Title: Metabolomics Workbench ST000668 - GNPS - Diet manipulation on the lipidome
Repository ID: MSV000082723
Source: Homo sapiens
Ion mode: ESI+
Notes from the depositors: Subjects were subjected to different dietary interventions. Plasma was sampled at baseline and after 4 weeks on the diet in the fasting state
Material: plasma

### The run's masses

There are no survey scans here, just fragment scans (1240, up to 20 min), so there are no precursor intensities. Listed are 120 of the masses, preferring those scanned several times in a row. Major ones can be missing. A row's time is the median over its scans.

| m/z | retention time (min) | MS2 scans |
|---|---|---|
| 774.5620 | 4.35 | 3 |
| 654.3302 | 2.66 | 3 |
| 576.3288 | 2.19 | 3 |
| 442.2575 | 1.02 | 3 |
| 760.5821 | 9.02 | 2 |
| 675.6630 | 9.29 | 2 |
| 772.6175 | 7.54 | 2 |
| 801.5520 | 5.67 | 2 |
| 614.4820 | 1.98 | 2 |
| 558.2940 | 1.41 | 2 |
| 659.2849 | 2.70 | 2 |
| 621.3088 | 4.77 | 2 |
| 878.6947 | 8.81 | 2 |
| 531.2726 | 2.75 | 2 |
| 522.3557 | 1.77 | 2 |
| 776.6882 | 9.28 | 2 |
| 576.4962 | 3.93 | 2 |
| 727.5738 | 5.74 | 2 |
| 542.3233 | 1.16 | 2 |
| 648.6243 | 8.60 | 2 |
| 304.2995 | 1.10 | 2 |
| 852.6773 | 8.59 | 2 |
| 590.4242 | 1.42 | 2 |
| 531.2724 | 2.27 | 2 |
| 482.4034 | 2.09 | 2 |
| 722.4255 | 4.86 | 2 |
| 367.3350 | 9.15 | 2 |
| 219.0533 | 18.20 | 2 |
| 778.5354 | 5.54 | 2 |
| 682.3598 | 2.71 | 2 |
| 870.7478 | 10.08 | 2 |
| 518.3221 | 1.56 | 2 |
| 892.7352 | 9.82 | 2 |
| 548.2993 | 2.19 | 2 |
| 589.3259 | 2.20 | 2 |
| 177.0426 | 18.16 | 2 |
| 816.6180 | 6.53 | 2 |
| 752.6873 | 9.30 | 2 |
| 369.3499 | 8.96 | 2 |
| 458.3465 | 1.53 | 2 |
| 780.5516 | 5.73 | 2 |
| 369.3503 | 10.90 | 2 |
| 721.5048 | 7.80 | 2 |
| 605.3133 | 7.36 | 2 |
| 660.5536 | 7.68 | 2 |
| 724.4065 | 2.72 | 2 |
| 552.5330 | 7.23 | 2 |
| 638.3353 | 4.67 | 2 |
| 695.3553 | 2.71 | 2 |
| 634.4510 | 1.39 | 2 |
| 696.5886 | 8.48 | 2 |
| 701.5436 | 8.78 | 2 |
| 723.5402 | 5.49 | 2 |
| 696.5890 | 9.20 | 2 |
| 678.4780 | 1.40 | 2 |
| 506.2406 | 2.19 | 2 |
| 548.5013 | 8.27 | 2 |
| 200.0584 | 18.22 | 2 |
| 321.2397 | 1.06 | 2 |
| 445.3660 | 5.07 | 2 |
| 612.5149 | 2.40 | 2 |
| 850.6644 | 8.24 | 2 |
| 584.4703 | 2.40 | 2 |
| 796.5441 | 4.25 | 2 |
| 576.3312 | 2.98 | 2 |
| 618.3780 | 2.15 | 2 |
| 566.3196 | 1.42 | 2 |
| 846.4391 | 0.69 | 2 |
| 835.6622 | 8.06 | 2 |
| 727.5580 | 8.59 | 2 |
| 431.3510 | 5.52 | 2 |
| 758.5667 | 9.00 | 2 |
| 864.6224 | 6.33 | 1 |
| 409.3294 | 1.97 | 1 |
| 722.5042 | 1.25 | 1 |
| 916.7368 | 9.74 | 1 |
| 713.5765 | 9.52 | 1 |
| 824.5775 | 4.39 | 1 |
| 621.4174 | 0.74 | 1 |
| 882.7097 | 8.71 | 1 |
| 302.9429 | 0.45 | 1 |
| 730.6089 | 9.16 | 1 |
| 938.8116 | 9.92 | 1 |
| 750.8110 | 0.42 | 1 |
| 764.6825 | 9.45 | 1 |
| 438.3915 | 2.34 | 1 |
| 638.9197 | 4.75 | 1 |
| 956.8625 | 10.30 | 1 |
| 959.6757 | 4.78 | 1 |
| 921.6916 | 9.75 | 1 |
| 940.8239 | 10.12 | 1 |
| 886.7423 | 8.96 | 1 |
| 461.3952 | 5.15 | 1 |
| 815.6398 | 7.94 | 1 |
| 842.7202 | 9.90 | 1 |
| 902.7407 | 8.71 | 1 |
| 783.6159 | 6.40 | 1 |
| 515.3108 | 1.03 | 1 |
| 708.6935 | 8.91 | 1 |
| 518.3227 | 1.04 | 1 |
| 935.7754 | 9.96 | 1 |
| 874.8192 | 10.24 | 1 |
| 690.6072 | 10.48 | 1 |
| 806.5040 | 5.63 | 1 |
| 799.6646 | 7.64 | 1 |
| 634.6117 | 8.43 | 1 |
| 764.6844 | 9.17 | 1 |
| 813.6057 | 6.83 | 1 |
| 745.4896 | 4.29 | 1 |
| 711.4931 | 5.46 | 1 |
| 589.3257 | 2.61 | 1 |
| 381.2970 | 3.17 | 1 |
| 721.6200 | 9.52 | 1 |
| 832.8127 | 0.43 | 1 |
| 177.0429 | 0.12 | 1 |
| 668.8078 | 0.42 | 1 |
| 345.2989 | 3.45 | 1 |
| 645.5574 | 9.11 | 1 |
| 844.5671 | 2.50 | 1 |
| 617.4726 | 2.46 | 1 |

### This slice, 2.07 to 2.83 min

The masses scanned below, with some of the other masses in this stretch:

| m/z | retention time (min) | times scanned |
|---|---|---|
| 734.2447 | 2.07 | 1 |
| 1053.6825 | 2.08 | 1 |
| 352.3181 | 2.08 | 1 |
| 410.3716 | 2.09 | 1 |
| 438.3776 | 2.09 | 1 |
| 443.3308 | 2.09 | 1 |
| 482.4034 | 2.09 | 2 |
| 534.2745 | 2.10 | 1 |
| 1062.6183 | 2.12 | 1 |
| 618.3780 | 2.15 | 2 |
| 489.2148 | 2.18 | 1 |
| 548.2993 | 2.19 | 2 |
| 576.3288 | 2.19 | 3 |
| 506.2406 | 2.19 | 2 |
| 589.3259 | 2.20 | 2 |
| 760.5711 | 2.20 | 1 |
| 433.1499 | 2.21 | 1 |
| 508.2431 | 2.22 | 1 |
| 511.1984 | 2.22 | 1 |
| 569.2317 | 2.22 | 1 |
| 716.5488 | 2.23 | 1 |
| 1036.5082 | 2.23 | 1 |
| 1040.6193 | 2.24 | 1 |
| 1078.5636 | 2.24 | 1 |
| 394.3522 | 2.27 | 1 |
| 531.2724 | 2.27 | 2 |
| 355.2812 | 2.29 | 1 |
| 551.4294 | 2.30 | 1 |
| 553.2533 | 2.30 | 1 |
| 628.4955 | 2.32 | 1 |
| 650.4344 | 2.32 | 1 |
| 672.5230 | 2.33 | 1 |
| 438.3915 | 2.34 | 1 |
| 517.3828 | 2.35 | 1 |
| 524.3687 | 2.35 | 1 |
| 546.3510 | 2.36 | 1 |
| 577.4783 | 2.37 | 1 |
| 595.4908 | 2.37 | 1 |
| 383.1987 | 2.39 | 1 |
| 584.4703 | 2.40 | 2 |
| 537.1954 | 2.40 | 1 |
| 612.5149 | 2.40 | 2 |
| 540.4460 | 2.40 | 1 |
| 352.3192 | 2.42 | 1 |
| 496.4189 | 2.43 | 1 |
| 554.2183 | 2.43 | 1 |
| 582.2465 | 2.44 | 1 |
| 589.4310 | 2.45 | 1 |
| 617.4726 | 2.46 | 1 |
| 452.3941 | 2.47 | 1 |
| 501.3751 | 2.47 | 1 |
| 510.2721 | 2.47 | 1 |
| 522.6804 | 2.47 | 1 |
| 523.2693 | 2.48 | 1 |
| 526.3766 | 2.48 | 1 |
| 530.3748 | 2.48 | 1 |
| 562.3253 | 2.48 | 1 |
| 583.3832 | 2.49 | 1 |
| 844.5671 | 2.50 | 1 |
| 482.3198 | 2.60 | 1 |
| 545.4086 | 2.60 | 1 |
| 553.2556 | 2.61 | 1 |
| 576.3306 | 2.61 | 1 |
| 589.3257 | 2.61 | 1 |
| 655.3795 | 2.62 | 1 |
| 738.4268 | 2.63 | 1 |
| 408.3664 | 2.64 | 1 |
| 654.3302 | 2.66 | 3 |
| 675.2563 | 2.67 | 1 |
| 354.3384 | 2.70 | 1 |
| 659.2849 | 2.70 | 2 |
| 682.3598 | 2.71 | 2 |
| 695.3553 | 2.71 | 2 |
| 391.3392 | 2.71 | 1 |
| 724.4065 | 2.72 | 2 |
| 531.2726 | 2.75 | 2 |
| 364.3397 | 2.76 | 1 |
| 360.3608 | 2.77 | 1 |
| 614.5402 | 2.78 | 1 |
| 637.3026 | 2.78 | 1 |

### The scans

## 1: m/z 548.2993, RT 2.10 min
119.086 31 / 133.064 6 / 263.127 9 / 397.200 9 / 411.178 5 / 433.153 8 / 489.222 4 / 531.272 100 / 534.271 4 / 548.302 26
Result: Likely formula C33H38O6 ([M+NH4]+, ion C33H42NO6+).
Fragment ions:
119.086 C9H11+
133.064 C9H9O+
263.127 C15H19O4+
397.200 C24H29O5+
411.178 C24H27O6+
531.272 C33H39O6+ loss of NH3
548.302 C33H42NO6+ (precursor)

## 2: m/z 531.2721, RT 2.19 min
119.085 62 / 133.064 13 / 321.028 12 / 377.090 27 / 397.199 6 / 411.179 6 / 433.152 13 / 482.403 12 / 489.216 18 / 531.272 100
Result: Elutes with scan 1, and the two masses fit one molecule, C33H38O6, as [M+NH4]+ there and [M+H]+ here. So this ion is probably C33H39O6+.

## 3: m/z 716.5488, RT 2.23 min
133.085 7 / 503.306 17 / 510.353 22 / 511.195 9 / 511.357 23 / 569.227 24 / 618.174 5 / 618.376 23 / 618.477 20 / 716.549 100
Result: Best ion formula, uncertain: C36H78NO12+. A better scan would help confirm this.

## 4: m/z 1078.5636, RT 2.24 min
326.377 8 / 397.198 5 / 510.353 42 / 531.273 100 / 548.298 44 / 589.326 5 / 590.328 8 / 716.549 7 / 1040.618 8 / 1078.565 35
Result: Elutes with scan 1, and together they fit one molecule, C33H38O6, as [M+NH4]+ there and [2M+NH4]+ here. So this ion is probably C66H80NO12+.

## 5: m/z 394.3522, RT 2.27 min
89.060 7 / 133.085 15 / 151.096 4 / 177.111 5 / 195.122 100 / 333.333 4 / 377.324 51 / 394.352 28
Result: Likely formula C21H44O5 ([M+NH4]+, ion C21H48NO5+). Class: Organooxygen compounds.
Fragment ions:
195.122 C8H19O5+
377.324 C21H45O5+ loss of NH3
394.352 C21H48NO5+ (precursor)
Ranked candidates for C21H44O5 [M+NH4]+:
2-[2-[2-(2-tridecoxyethoxy)ethoxy]ethoxy]ethanol, CCCCCCCCCCCCCOCCOCCOCCOCCO: 0.26
2-[2-[2-[2-(11-methyldodecoxy)ethoxy]ethoxy]ethoxy]ethanol, CC(C)CCCCCCCCCCOCCOCCOCCOCCO: 0.03
other: 0.71

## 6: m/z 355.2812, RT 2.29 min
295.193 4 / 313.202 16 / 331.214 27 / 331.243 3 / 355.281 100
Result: Composition C19H40NaO4+; not identified further. Another ion of the same compound would help confirm this.

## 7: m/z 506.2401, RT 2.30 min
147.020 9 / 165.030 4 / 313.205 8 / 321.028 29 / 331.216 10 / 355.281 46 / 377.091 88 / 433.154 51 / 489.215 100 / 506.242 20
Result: Likely formula C23H38O7P2 ([M+NH4]+, ion C23H42NO7P2+).
Fragment ions:
147.020 C5H8O3P+
165.030 C5H10O4P+
321.028 C11H15O7P2+
355.281 C21H39O4+
377.091 C15H23O7P2+
433.154 C19H31O7P2+ loss of C4H11N
489.215 C23H39O7P2+ loss of NH3
506.242 C23H42NO7P2+ (precursor)
Ranked candidates for C23H38O7P2 [M+NH4]+:
CC(C)(C)c1cc(C(C)(C)C)c(OP2OCC3(CO2)COP(=O)(O)OC3)c(C(C)(C)C)c1 (in silico): 0.18
other: 0.82

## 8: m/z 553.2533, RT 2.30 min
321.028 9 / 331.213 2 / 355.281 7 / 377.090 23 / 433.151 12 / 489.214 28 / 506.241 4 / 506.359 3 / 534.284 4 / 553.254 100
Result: Best ion formula, uncertain: C33H38NaO6+. Another ion of the same compound would help confirm this.

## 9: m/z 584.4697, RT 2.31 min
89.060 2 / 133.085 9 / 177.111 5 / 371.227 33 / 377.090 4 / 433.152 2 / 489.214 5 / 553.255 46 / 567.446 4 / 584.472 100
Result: Best ion formula, uncertain: C30H66NO9+.

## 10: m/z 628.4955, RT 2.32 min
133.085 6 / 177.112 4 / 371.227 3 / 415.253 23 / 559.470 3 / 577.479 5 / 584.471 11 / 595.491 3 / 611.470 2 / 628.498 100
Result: Best ion formula, uncertain: C32H70NO10+.
Fragment ions:
133.085 C6H13O3+
177.112 C8H17O4+
371.227 C16H35O9+
415.253 C18H39O10+
611.470 C32H67O10+ loss of NH3
628.498 C32H70NO10+ (precursor)
Ranked candidates for C32H66O10 [M+NH4]+:
CCCCCCCCCCCCCCOCCOCCOCCOCCOCCOCCOCCOCCOCCO: 0.24
CCCCCCCCCCCCC(C)OCCOCCOCCOCCOCCOCCOCCOCCOCCO (in silico): 0.04
other: 0.72

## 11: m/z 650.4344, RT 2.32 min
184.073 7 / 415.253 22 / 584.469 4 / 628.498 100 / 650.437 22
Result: Best ion formula, uncertain: C33H65NO9P+. Much of the strong signal is not assigned to this ion.

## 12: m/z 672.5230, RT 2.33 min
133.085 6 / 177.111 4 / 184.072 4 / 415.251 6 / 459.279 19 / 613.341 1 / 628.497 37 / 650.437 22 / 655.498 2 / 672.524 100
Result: Best ion formula, uncertain: C34H74NO11+.

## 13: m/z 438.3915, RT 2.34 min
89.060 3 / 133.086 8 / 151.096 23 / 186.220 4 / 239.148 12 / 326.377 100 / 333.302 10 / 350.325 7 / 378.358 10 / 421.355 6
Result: Formula candidates: C27H52NO3+ 0.56. If right, neutral C27H51NO3, [M+H]+.

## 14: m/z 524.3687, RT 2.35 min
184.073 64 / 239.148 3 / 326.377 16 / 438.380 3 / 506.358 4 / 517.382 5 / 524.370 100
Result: Level 3: LPC 18:0 | C26H54NO7P | [M+H]+.
Fragment ions:
184.073 C5H15NO4P+
326.377 C22H48N+
506.358 C26H53NO6P+ loss of H2O
524.370 C26H55NO7P+ (precursor)

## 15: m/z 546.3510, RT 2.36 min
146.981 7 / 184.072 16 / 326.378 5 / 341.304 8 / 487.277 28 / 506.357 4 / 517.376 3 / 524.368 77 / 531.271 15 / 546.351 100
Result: Elutes with scan 14, and together they fit one molecule, C26H54NO7P, as [M+H]+ there and [M+Na]+ here. The ion is then C26H54NNaO7P+.

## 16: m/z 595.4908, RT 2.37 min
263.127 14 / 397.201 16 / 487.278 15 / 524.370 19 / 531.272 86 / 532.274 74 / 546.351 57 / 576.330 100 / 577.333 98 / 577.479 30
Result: Mass differences fit H2O to 577.479.

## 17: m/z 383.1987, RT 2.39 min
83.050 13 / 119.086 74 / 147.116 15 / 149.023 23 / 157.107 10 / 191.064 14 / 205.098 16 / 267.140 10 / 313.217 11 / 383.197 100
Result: Formula candidates: C19H31N2O4S+ 0.14. Low-mass fragments fit 147.116 C11H15+, 119.086 C9H11+.

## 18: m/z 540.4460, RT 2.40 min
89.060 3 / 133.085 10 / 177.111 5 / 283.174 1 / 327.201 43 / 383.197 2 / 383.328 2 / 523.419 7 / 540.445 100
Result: Likely formula C28H58O8 ([M+NH4]+, ion C28H62NO8+).
Fragment ions:
327.201 C14H31O8+
523.419 C28H59O8+ loss of NH3
540.445 C28H62NO8+ (precursor)
Ranked candidates for C28H58O8 [M+NH4]+:
CCCCCCCCCCCCCCOCCOCCOCCOCCOCCOCCOCCO: 0.26
CCCCCCCCCCCCC(C)OCCOCCOCCOCCOCCOCCOCCO (in silico): 0.06
other: 0.68

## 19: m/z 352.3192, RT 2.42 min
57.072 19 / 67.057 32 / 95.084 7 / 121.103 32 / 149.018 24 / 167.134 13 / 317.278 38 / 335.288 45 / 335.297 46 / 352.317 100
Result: Composition C22H42NO2+; not identified further.

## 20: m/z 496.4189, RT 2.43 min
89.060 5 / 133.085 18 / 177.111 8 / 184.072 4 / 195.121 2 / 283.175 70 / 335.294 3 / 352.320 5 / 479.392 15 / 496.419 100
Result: Likely formula C26H54O7 ([M+NH4]+, ion C26H58NO7+). Class: Organooxygen compounds.
Fragment ions:
283.175 C12H27O7+
479.392 C26H55O7+ loss of NH3
496.419 C26H58NO7+ (precursor)

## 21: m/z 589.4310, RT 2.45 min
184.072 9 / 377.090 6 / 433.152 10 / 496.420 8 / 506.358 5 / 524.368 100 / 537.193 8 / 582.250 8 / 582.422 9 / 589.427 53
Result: Best ion formula, uncertain: C30H62NaO9+. Another ion of the same compound would help confirm this.

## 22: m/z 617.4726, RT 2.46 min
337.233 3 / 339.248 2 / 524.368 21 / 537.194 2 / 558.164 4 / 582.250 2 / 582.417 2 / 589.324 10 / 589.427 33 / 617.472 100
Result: Best ion formula, uncertain: C36H66NaO6+. A better scan would help confirm this.

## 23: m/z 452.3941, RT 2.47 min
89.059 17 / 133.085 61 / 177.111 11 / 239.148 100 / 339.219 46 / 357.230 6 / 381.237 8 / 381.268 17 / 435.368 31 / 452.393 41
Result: [M+NH4]+ of C24H50O6; a weak lead is CCCCCCCCCCCCCCOCCOCCOCCOCCOCCO or something close to it. Class: Organooxygen compounds.
Fragment ions:
239.148 C10H23O6+
435.368 C24H51O6+ loss of NH3
452.393 C24H54NO6+ (precursor)
Ranked candidates for C24H50O6 [M+NH4]+:
CCCCCCCCCCCCCCOCCOCCOCCOCCOCCO: 0.43
CCCCCCCCCCCCC(C)OCCOCCOCCOCCOCCO (in silico): 0.05
other: 0.52

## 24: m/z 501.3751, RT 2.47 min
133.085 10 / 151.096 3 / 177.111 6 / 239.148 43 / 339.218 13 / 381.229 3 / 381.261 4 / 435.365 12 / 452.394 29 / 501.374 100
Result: Comes out with scan 20, and the two masses fit one molecule, C26H54O7, as [M+NH4]+ there and [M+Na]+ here. [M+Na]+ of C26H54O7; a weak lead is 3,6,9,12,15,18-Hexaoxadotriacontan-1-ol, CCCCCCCCCCCCCCOCCOCCOCCOCCOCCOCCO or something close to it. A better scan would help confirm this.
Fragment ions:
151.096 C6H15O4+
239.148 C10H23O6+
435.365 C24H51O6+ loss of C2H3NaO
501.374 C26H54NaO7+ (precursor)

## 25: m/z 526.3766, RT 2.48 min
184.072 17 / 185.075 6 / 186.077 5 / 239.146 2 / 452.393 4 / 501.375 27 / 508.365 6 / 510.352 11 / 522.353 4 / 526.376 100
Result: Mass differences fit H2O to 508.365.

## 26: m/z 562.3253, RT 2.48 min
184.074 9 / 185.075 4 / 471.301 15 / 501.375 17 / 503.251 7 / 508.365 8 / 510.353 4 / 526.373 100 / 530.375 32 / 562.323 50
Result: Best ion formula, uncertain: C26H54KNO7P+. Another ion of the same compound would help confirm this. Much of the strong signal is not assigned to this ion.

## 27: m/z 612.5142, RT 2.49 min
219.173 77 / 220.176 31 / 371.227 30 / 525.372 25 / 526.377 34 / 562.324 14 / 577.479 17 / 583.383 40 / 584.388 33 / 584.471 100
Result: Best ion formula, uncertain: C36H70NO6+. A better scan would help confirm this. Much of the strong signal is not assigned to this ion.

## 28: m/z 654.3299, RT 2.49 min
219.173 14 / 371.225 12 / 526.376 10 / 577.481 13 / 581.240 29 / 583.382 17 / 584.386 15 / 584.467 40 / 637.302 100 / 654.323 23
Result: [M+NH4]+ of C33H50O8P2; best candidate, uncertain: CC(C)(C)c1ccc(OP2(=O)OCC3(CO2)COP(=O)(Oc2ccc(C(C)(C)C)cc2C(C)(C)C)OC3)c(C(C)(C)C)c1. A better scan would help confirm this.
Fragment ions:
219.173 C15H23O+
581.240 C29H43O8P2+ loss of C4H11N
637.302 C33H51O8P2+ loss of NH3
654.323 C33H54NO8P2+ (precursor)
Ranked candidates for C33H50O8P2 [M+NH4]+:
CC(C)(C)c1ccc(OP2(=O)OCC3(CO2)COP(=O)(Oc2ccc(C(C)(C)C)cc2C(C)(C)C)OC3)c(C(C)(C)C)c1: 0.57
other: 0.43

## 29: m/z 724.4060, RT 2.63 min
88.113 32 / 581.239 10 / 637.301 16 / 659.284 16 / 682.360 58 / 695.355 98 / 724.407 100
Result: Mass differences fit C3H6 to 682.360. Low-mass fragments fit 88.113 C5H14N+.

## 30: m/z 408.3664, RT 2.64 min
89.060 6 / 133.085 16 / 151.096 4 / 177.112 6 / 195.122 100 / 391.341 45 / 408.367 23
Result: [M+NH4]+ of C22H46O5; a weak lead is 2-[2-[2-(2-tetradecoxyethoxy)ethoxy]ethoxy]ethanol, CCCCCCCCCCCCCCOCCOCCOCCOCCO or something close to it. Class: Organooxygen compounds.
Fragment ions:
195.122 C8H19O5+
391.341 C22H47O5+ loss of NH3
408.367 C22H50NO5+ (precursor)

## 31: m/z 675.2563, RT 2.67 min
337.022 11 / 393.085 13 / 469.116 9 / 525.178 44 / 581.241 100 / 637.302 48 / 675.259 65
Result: Elutes with scan 28, and together they fit one molecule, C33H50O8P2, as [M+NH4]+ there and [M+K]+ here. So this ion is probably C33H50KO8P2+.
Ranked candidates for C33H50O8P2 [M+K]+:
CC(C)(C)c1ccc(OP2(=O)OCC3(CO2)COP(=O)(Oc2ccc(C(C)(C)C)cc2C(C)(C)C)OC3)c(C(C)(C)C)c1: 0.35
other: 0.65

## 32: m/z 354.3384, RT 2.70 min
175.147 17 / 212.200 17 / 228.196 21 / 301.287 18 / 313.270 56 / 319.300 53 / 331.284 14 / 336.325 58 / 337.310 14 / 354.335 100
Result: Composition C22H44NO2+; not identified further.
Fragment ions:
175.147 C13H19+
212.200 C13H26NO+
228.196 C13H26NO2+
301.287 C22H37+ loss of 2 H2O + NH3
319.300 C22H39O+ loss of H2O + NH3
336.325 C22H42NO+ loss of H2O
337.310 C22H41O2+ loss of NH3
354.335 C22H44NO2+ (precursor)

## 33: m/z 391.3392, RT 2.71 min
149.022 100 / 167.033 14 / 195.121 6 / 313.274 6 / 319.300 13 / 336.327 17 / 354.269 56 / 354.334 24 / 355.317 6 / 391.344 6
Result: Comes out with scan 30, and together they fit one molecule, C22H46O5, as [M+NH4]+ there and [M+H]+ here. The ion is then C22H47O5+.

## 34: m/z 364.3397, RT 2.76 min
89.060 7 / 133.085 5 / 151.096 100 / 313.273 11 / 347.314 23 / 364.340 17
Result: Likely 2-[2-(2-tetradecoxyethoxy)ethoxy]ethanol, CCCCCCCCCCCCCCOCCOCCOCCO or a close isomer (C20H42O4, [M+NH4]+). Class: Organooxygen compounds.
Fragment ions:
151.096 C6H15O4+
347.314 C20H43O4+ loss of NH3
364.340 C20H46NO4+ (precursor)

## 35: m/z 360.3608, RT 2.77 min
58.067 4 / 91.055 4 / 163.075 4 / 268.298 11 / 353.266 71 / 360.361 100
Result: Composition C25H46N+; not identified further.

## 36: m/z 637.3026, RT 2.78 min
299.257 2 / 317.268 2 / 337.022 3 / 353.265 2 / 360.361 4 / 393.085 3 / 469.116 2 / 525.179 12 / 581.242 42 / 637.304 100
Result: Best ion formula, uncertain: C33H51O8P2+. Another ion of the same compound would help confirm this.
Fragment ions:
299.257 C18H35O3+
317.268 C18H37O4+
337.022 C11H15O8P2+
393.085 C15H23O8P2+
469.116 C21H27O8P2+
525.179 C25H35O8P2+
581.242 C29H43O8P2+ loss of C4H8
637.304 C33H51O8P2+ (precursor)

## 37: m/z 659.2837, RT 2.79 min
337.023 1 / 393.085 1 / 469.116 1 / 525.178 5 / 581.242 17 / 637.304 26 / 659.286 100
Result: This mass peaks at the same time as that of scan 28, and together they fit one molecule, C33H50O8P2, as [M+NH4]+ there and [M+Na]+ here. So this ion is probably C33H50NaO8P2+.

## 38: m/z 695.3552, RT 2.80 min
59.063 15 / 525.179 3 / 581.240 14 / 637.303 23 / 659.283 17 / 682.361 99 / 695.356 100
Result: Best ion formula, uncertain: C35H57N2O8P2+. Another ion of the same compound would help confirm this.

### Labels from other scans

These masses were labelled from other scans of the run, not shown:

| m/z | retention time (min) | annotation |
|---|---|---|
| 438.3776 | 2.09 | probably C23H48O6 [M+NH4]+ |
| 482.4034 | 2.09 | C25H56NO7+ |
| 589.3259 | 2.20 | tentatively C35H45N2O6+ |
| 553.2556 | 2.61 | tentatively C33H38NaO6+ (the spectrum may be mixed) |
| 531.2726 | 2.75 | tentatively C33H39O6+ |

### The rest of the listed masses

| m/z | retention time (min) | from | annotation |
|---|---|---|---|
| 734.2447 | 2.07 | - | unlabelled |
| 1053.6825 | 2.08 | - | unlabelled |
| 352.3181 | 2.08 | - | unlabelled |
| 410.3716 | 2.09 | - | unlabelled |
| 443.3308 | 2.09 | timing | probably [M+Na]+ of the molecule that gives 438.3776 (C23H48O6) |
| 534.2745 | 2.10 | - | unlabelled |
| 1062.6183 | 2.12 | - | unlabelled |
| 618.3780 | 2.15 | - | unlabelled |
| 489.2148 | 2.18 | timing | probably [M+H]+ of the molecule that gives 506.2406 (C23H38O7P2) |
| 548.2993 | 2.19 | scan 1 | probably C33H38O6 [M+NH4]+ |
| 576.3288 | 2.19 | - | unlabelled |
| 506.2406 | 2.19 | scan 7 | probably C23H38O7P2 [M+NH4]+ |
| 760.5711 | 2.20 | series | probably a PEG-type polymer or detergent, one of a series with steps of C2H4O |
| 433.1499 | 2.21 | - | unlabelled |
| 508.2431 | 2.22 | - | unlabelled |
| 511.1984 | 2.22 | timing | probably [M+Na]+ of the molecule that gives 506.2406 (C23H38O7P2) |
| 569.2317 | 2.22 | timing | probably [M+K]+ of the molecule that gives 548.2993 (C33H38O6) |
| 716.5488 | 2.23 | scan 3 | tentatively C36H78NO12+, in a PEG-type series, so probably a contaminant |
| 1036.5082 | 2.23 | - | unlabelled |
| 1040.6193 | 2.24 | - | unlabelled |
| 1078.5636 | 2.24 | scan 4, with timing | probably [2M+NH4]+ of the molecule that gives 548.2993 (C33H38O6) |
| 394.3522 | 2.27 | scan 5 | probably C21H44O5 [M+NH4]+ |
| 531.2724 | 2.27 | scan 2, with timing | probably [M+H]+ of the molecule that gives 548.2993 (C33H38O6) |
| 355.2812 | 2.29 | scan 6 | probably C19H40NaO4+ |
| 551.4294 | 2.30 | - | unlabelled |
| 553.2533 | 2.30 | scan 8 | tentatively C33H38NaO6+ |
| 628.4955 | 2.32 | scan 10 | tentatively C32H70NO10+, in a PEG-type series, so probably a contaminant |
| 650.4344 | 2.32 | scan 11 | tentatively C33H65NO9P+ (the spectrum may be mixed) |
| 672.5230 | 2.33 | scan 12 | tentatively C34H74NO11+, in a PEG-type series, so probably a contaminant |
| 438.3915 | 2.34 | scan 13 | unlabelled |
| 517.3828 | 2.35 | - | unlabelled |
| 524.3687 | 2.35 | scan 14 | LPC 18:0, C26H54NO7P [M+H]+ |
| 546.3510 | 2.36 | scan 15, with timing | probably [M+Na]+ of the molecule that gives 524.3687 (LPC 18:0) |
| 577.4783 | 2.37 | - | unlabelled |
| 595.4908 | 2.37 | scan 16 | unlabelled |
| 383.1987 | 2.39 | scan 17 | unlabelled |
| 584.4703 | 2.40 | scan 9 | tentatively C30H66NO9+, in a PEG-type series, so probably a contaminant |
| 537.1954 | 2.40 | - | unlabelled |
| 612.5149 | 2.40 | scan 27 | tentatively C36H70NO6+ (the spectrum may be mixed) |
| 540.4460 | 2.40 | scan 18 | probably C28H58O8 [M+NH4]+, in a PEG-type series, so probably a contaminant |
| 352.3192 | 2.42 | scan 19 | probably C22H42NO2+ |
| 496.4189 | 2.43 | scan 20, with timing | probably [M+NH4]+ of the molecule that gives 501.3751 (tentatively 3,6,9,12,15,18-Hexaoxadotriacontan-1-ol or an isomer), usually a lab contaminant |
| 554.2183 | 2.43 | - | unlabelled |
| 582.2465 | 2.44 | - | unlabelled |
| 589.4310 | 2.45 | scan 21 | tentatively C30H62NaO9+ |
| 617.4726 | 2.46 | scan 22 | tentatively C36H66NaO6+ |
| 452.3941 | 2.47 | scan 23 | tentatively CCCCCCCCCCCCCCOCCOCCOCCOCCOCCO or an isomer, C24H50O6 [M+NH4]+, usually a lab contaminant |
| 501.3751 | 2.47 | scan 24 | tentatively 3,6,9,12,15,18-Hexaoxadotriacontan-1-ol or an isomer, C26H54O7 [M+Na]+, usually a lab contaminant |
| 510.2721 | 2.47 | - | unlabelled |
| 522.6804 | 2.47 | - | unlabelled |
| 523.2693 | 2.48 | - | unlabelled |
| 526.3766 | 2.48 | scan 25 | unlabelled |
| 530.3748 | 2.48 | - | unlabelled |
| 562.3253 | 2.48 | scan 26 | tentatively C26H54KNO7P+ (the spectrum may be mixed) |
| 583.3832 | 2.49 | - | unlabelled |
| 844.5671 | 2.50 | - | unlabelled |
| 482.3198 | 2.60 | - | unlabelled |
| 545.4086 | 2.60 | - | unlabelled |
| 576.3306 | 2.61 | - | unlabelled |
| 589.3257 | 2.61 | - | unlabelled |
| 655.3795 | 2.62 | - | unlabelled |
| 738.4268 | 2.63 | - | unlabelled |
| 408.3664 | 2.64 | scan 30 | tentatively 2-[2-[2-(2-tetradecoxyethoxy)ethoxy]ethoxy]ethanol or an isomer, C22H46O5 [M+NH4]+, usually a lab contaminant |
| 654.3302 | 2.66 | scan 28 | tentatively CC(C)(C)c1ccc(OP2(=O)OCC3(CO2)COP(=O)(Oc2ccc(C(C)(C)C)cc2C(C)(C)C)OC3)c(C(C)(C)C)c1, C33H50O8P2 [M+NH4]+, usually a lab contaminant |
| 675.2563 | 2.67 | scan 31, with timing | probably [M+K]+ of the molecule that gives 654.3302 (C33H50O8P2), usually a lab contaminant |
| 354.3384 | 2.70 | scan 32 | C22H44NO2+ |
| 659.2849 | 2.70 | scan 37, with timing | probably [M+Na]+ of the molecule that gives 654.3302 (C33H50O8P2), usually a lab contaminant |
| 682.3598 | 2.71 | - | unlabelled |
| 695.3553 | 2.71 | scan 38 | tentatively C35H57N2O8P2+ |
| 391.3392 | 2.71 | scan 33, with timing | probably [M+H]+ of the molecule that gives 408.3664 (C22H46O5), usually a lab contaminant |
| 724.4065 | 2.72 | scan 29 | unlabelled |
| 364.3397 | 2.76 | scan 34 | likely 2-[2-(2-tetradecoxyethoxy)ethoxy]ethanol or an isomer, C20H42O4 [M+NH4]+, usually a lab contaminant |
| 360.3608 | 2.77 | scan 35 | probably C25H46N+ |
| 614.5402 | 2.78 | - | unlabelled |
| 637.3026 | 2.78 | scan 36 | tentatively C33H51O8P2+ |

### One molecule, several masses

- At 2.09 min, 2 masses probably come from one molecule, C23H48O6: 438.3776 [M+NH4]+ and 443.3308 [M+Na]+.
- At 2.19 min, 4 masses probably come from one molecule, C33H38O6: 548.2993 [M+NH4]+, 531.2724 [M+H]+, 569.2317 [M+K]+ and 1078.5636 [2M+NH4]+.
- At 2.19 min, 3 masses probably come from one molecule, C23H38O7P2: 506.2406 [M+NH4]+, 489.2148 [M+H]+ and 511.1984 [M+Na]+.
- At 2.35 min, 2 masses probably come from one molecule, LPC 18:0 (C26H54NO7P): 524.3687 [M+H]+ and 546.3510 [M+Na]+.
- At 2.47 min, 2 masses probably come from one molecule, tentatively 3,6,9,12,15,18-Hexaoxadotriacontan-1-ol or an isomer (C26H54O7), usually a lab contaminant: 501.3751 [M+Na]+ and 496.4189 [M+NH4]+.
- At 2.64 min, 2 masses probably come from one molecule, tentatively 2-[2-[2-(2-tetradecoxyethoxy)ethoxy]ethoxy]ethanol or an isomer (C22H46O5), usually a lab contaminant: 408.3664 [M+NH4]+ and 391.3392 [M+H]+.
- At 2.66 min, 3 masses probably come from one molecule, tentatively CC(C)(C)c1ccc(OP2(=O)OCC3(CO2)COP(=O)(Oc2ccc(C(C)(C)C)cc2C(C)(C)C)OC3)c(C(C)(C)C)c1 (C33H50O8P2), usually a lab contaminant: 654.3302 [M+NH4]+, 659.2849 [M+Na]+ and 675.2563 [M+K]+.